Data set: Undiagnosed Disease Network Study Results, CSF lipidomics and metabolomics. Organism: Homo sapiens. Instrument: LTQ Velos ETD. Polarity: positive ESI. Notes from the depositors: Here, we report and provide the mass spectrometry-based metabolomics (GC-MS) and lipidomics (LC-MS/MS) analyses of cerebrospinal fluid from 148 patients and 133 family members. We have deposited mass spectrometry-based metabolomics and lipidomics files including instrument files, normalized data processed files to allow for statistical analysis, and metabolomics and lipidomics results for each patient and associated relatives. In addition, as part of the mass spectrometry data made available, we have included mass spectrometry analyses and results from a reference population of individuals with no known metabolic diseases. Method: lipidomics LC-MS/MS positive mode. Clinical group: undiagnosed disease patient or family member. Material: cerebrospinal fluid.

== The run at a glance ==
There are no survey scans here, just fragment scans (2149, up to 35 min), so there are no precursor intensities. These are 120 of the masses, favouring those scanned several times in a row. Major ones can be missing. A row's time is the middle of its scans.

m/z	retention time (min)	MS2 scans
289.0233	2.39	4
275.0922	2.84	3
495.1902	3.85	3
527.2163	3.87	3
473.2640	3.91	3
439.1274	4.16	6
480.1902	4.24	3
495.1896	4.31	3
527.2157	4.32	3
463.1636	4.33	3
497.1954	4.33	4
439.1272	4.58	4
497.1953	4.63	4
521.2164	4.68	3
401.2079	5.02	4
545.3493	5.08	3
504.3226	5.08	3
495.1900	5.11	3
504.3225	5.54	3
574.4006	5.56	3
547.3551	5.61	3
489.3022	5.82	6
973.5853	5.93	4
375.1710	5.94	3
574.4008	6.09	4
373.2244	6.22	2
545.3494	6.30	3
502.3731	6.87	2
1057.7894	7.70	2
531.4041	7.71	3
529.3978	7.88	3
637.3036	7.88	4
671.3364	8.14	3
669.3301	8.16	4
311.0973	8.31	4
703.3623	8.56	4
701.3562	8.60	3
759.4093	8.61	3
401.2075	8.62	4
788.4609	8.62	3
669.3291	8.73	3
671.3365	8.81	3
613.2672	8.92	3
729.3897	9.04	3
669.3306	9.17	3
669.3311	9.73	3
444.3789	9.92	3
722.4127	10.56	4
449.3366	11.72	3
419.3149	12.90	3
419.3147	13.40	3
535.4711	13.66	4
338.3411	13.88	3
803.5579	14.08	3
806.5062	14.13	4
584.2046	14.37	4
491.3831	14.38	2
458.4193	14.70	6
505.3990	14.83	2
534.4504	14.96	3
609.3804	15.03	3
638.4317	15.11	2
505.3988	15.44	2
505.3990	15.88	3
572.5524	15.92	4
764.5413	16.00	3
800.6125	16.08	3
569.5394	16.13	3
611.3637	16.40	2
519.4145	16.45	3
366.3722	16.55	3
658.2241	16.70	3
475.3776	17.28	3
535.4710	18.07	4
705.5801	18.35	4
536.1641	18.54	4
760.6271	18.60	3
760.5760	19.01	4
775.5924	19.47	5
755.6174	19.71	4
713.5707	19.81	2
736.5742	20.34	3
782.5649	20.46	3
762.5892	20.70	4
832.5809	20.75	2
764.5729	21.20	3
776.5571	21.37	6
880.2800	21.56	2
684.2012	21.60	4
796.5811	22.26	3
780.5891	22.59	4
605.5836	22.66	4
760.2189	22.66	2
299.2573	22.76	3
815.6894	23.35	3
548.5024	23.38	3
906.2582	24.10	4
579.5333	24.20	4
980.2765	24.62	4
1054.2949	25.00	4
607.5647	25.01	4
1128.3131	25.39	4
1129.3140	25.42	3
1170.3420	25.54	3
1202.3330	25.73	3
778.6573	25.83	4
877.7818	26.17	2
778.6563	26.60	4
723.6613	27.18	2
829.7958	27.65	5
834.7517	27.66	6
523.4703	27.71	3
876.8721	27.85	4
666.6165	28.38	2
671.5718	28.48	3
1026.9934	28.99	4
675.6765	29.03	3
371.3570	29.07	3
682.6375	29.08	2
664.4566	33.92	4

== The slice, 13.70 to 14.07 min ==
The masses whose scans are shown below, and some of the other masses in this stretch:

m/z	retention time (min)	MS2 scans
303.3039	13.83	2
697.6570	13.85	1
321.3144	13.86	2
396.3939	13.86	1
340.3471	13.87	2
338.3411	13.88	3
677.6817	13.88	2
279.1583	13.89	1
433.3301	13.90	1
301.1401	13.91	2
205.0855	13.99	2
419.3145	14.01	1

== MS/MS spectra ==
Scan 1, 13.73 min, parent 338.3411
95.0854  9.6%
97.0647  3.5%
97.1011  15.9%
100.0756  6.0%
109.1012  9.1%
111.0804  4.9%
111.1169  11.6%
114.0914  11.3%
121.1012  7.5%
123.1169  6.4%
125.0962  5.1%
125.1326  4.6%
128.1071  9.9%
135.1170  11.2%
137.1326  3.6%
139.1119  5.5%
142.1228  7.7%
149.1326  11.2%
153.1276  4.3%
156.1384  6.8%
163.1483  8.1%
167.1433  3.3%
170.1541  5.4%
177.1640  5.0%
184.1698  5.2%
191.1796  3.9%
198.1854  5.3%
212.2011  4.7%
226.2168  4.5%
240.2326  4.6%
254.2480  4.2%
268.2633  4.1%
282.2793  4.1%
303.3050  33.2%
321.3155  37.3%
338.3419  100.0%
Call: FA 22:1 amide, C22H43NO, [M+H]+ (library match).
Assigned peaks:
  97.1011 = C7H13+
  109.1012 = C8H13+
  111.1169 = C8H15+
  114.0914 = C6H12NO+
  121.1012 = C9H13+
  123.1169 = C9H15+
  125.1326 = C9H17+
  128.1071 = C7H14NO+
  135.1170 = C10H15+
  137.1326 = C10H17+
  139.1119 = C9H15O+
  142.1228 = C8H16NO+
  149.1326 = C11H17+
  153.1276 = C10H17O+
  156.1384 = C9H18NO+
  163.1483 = C12H19+
  167.1433 = C11H19O+
  170.1541 = C10H20NO+
  177.1640 = C13H21+
  184.1698 = C11H22NO+
  198.1854 = C12H24NO+
  212.2011 = C13H26NO+
  226.2168 = C14H28NO+
  240.2326 = C15H30NO+
  254.2480 = C16H32NO+
  268.2633 = C17H34NO+
  282.2793 = C18H36NO+
  303.3050 = C22H39+
  321.3155 = C22H41O+
  338.3419 = precursor

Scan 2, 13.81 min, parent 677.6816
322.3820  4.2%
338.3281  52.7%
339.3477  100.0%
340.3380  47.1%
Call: Ion formula C44H87N2O2+; adduct and structure open. The selected precursor is its M+2 isotope peak.

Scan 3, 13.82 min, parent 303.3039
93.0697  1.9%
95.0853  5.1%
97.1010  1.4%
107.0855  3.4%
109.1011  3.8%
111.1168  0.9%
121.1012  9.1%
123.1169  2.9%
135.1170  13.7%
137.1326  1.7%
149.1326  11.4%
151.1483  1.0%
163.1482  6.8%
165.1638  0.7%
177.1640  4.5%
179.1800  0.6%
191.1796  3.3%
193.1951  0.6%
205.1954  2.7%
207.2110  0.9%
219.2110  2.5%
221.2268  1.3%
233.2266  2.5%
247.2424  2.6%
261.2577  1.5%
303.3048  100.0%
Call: Ion formula C22H39+; adduct and structure open. Possibly formed in the source.
Assigned peaks:
  93.0697 = C7H9+
  95.0853 = C7H11+
  97.1010 = C7H13+
  107.0855 = C8H11+
  109.1011 = C8H13+
  111.1168 = C8H15+
  121.1012 = C9H13+
  123.1169 = C9H15+
  135.1170 = C10H15+
  137.1326 = C10H17+
  149.1326 = C11H17+
  151.1483 = C11H19+
  163.1482 = C12H19+
  165.1638 = C12H21+
  177.1640 = C13H21+
  179.1800 = C13H23+
  191.1796 = C14H23+
  193.1951 = C14H25+
  205.1954 = C15H25+
  207.2110 = C15H27+
  219.2110 = C16H27+
  221.2268 = C16H29+
  233.2266 = C17H29+
  247.2424 = C18H31+
  261.2577 = C19H33+
  303.3048 = precursor

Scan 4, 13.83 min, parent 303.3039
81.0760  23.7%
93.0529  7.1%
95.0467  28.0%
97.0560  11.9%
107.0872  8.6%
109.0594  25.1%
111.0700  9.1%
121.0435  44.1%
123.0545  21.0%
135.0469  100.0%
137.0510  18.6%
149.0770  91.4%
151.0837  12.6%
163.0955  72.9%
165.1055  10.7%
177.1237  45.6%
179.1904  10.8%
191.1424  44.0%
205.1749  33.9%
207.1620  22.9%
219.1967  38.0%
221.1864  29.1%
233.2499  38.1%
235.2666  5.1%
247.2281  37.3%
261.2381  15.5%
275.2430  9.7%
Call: Ion formula probably C22H39+. A better scan would help confirm this. Some main peaks are unassigned, so the spectrum may be mixed.

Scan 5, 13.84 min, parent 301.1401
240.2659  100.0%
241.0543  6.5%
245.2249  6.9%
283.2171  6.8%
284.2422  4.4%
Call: Ion formula C16H22NaO4+; adduct and structure open. Another ion of the same compound would help confirm this.

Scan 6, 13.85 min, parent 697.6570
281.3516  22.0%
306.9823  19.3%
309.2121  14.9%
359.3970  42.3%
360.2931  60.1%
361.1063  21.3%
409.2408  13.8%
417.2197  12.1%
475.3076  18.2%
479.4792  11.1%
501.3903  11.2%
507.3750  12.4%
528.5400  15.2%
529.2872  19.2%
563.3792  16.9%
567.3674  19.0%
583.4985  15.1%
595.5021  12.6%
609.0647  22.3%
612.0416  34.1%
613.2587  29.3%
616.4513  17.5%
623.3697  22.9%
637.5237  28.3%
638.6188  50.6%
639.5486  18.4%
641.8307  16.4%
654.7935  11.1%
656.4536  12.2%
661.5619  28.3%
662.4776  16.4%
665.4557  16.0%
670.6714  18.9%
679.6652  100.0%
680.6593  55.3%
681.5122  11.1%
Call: Ion formula C44H86N2NaO2+; adduct and structure open. Another ion of the same compound would help confirm this.

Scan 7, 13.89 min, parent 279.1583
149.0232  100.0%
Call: Ion C16H23O4+, likely [M+H]+ of C16H22O4; structure open.
Assigned peaks:
  149.0232 = C8H5O3+
Chance of each structure for C16H22O4 [M+H]+:
  Dibutyl phthalate, CCCCOC(=O)c1ccccc1C(=O)OCCCC 0.35
  Octyl hydrogen phthalate, CCCCCCCCOC(=O)c1ccccc1C(=O)O 0.06
  Diisobutyl phthalate, CC(C)COC(=O)c1ccccc1C(=O)OCC(C)C 0.06
  something else 0.53

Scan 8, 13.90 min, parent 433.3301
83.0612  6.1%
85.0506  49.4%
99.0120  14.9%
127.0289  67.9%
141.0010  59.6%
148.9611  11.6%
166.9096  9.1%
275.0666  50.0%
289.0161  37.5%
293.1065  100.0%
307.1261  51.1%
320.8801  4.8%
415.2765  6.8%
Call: Ion formula probably C27H45O4+. A better scan would help confirm this. Some main peaks are unassigned, so the spectrum may be mixed.

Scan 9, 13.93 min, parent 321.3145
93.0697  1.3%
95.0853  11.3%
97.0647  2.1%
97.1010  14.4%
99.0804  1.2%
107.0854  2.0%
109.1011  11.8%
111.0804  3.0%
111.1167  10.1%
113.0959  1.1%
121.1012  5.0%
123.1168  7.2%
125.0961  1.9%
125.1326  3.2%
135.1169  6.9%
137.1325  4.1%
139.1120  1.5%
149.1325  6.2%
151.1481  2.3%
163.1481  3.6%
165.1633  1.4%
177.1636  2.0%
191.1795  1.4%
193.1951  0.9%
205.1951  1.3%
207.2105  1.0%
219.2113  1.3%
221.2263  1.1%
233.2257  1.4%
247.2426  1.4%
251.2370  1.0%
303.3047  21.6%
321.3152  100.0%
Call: Comes out with scan 1, and together they fit one molecule, C22H43NO, as [M+H]+ there and [M+H-NH3]+ here. That would make the ion C22H41O+.
Assigned peaks:
  93.0697 = C7H9+
  95.0853 = C7H11+
  97.0647 = C6H9O+
  97.1010 = C7H13+
  99.0804 = C6H11O+
  107.0854 = C8H11+
  109.1011 = C8H13+
  111.0804 = C7H11O+
  111.1167 = C8H15+
  113.0959 = C7H13O+
  121.1012 = C9H13+
  123.1168 = C9H15+
  125.0961 = C8H13O+
  125.1326 = C9H17+
  135.1169 = C10H15+
  137.1325 = C10H17+
  139.1120 = C9H15O+
  149.1325 = C11H17+
  151.1481 = C11H19+
  163.1481 = C12H19+
  165.1633 = C12H21+
  177.1636 = C13H21+
  191.1795 = C14H23+
  193.1951 = C14H25+
  205.1951 = C15H25+
  207.2105 = C15H27+
  219.2113 = C16H27+
  221.2263 = C16H29+
  233.2257 = C17H29+
  247.2426 = C18H31+
  251.2370 = C17H31O+
  303.3047 = C22H39+
  321.3152 = precursor

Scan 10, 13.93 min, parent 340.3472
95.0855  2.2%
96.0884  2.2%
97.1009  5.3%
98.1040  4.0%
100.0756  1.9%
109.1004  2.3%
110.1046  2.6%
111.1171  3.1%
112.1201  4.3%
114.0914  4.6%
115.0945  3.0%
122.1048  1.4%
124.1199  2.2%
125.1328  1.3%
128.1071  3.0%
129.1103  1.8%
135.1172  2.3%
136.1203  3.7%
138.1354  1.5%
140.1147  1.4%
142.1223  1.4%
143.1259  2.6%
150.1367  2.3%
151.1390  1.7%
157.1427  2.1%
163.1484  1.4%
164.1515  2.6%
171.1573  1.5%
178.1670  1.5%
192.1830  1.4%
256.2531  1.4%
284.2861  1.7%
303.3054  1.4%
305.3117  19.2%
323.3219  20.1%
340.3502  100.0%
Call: Precursor loses NH3 to 323.3219, H2O + NH3 to 305.3117. Fragments with one fitting formula: 135.1172 C10H15+, 128.1071 C7H14NO+, 125.1328 C9H17+, 114.0914 C6H12NO+, 111.1171 C8H15+, 109.1004 C8H13+, 100.0756 C5H10NO+, 97.1009 C7H13+, 95.0855 C7H11+. No confident formula. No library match.

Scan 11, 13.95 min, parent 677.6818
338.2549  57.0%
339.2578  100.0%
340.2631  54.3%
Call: Ion formula probably C44H87N2O2+. The selected precursor is its M+2 isotope peak.

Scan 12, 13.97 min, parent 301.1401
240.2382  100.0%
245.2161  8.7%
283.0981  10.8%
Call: Ion formula C16H22NaO4+; adduct and structure open. Another ion of the same compound would help confirm this.

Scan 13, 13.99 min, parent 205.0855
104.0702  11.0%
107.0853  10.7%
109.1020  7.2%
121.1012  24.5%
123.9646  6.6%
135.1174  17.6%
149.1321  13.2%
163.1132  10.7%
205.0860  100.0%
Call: Ion formula C12H13O3+; adduct and structure open. A better scan would help confirm this.

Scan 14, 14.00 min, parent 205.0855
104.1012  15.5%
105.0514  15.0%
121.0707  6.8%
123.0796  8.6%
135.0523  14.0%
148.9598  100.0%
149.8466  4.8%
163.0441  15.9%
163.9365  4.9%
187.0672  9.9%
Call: Ion formula probably C12H13O3+. A better scan would help confirm this. Some main peaks are unassigned, so the spectrum may be mixed.

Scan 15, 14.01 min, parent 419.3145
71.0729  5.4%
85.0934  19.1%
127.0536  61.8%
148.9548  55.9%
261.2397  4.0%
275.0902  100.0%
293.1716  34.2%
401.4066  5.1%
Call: Ion formula probably C26H43O4+. A better scan would help confirm this. Some main peaks are unassigned, so the spectrum may be mixed.

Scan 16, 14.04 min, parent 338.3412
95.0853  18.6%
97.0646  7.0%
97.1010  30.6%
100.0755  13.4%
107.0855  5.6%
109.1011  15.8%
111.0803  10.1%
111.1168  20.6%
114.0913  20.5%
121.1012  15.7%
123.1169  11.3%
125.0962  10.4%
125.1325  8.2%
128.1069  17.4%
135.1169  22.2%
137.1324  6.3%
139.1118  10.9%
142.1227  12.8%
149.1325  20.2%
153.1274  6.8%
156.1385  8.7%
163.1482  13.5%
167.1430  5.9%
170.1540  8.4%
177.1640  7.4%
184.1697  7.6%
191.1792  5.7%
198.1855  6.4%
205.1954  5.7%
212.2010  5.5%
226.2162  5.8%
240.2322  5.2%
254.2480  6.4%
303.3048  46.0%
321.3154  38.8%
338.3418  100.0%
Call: Ion C22H44NO+, likely [M+H]+ of C22H43NO; structure open.
Assigned peaks:
  95.0853 = C7H11+
  97.0646 = C6H9O+
  97.1010 = C7H13+
  100.0755 = C5H10NO+
  107.0855 = C8H11+
  109.1011 = C8H13+
  111.0803 = C7H11O+
  111.1168 = C8H15+
  114.0913 = C6H12NO+
  121.1012 = C9H13+
  123.1169 = C9H15+
  125.0962 = C8H13O+
  125.1325 = C9H17+
  128.1069 = C7H14NO+
  135.1169 = C10H15+
  137.1324 = C10H17+
  139.1118 = C9H15O+
  142.1227 = C8H16NO+
  149.1325 = C11H17+
  153.1274 = C10H17O+
  156.1385 = C9H18NO+
  163.1482 = C12H19+
  167.1430 = C11H19O+
  170.1540 = C10H20NO+
  177.1640 = C13H21+
  184.1697 = C11H22NO+
  198.1855 = C12H24NO+
  212.2010 = C13H26NO+
  226.2162 = C14H28NO+
  240.2322 = C15H30NO+
  254.2480 = C16H32NO+
  303.3048 = C22H39+
  321.3154 = C22H41O+
  338.3418 = precursor

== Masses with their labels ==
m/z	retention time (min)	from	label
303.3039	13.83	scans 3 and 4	C22H39+
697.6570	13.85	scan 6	probably C44H86N2NaO2+
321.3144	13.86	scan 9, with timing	probably [M+H-NH3]+ of the molecule that gives 338.3411 (putatively FA 22:1 amide), usually a lab contaminant
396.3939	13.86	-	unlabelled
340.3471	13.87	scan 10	unlabelled
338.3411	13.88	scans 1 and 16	putatively FA 22:1 amide, C22H43NO [M+H]+, usually a lab contaminant
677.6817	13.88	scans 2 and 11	perhaps an isotope peak of C44H87N2O2+
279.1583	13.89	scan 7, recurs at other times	probably C16H22O4 [M+H]+ (perhaps background, or a peak's tail)
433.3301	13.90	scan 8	tentatively C27H45O4+ (the spectrum may be mixed)
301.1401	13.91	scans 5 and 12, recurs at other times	probably C16H22NaO4+ (perhaps background, or a peak's tail)
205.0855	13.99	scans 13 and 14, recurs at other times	probably C12H13O3+ (perhaps background, or a peak's tail)
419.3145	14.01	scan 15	tentatively C26H43O4+ (the spectrum may be mixed)

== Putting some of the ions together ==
- At 13.88 min, 2 masses probably come from one molecule, putatively FA 22:1 amide (C22H43NO), usually a lab contaminant: 338.3411 [M+H]+ and 321.3144 [M+H-NH3]+.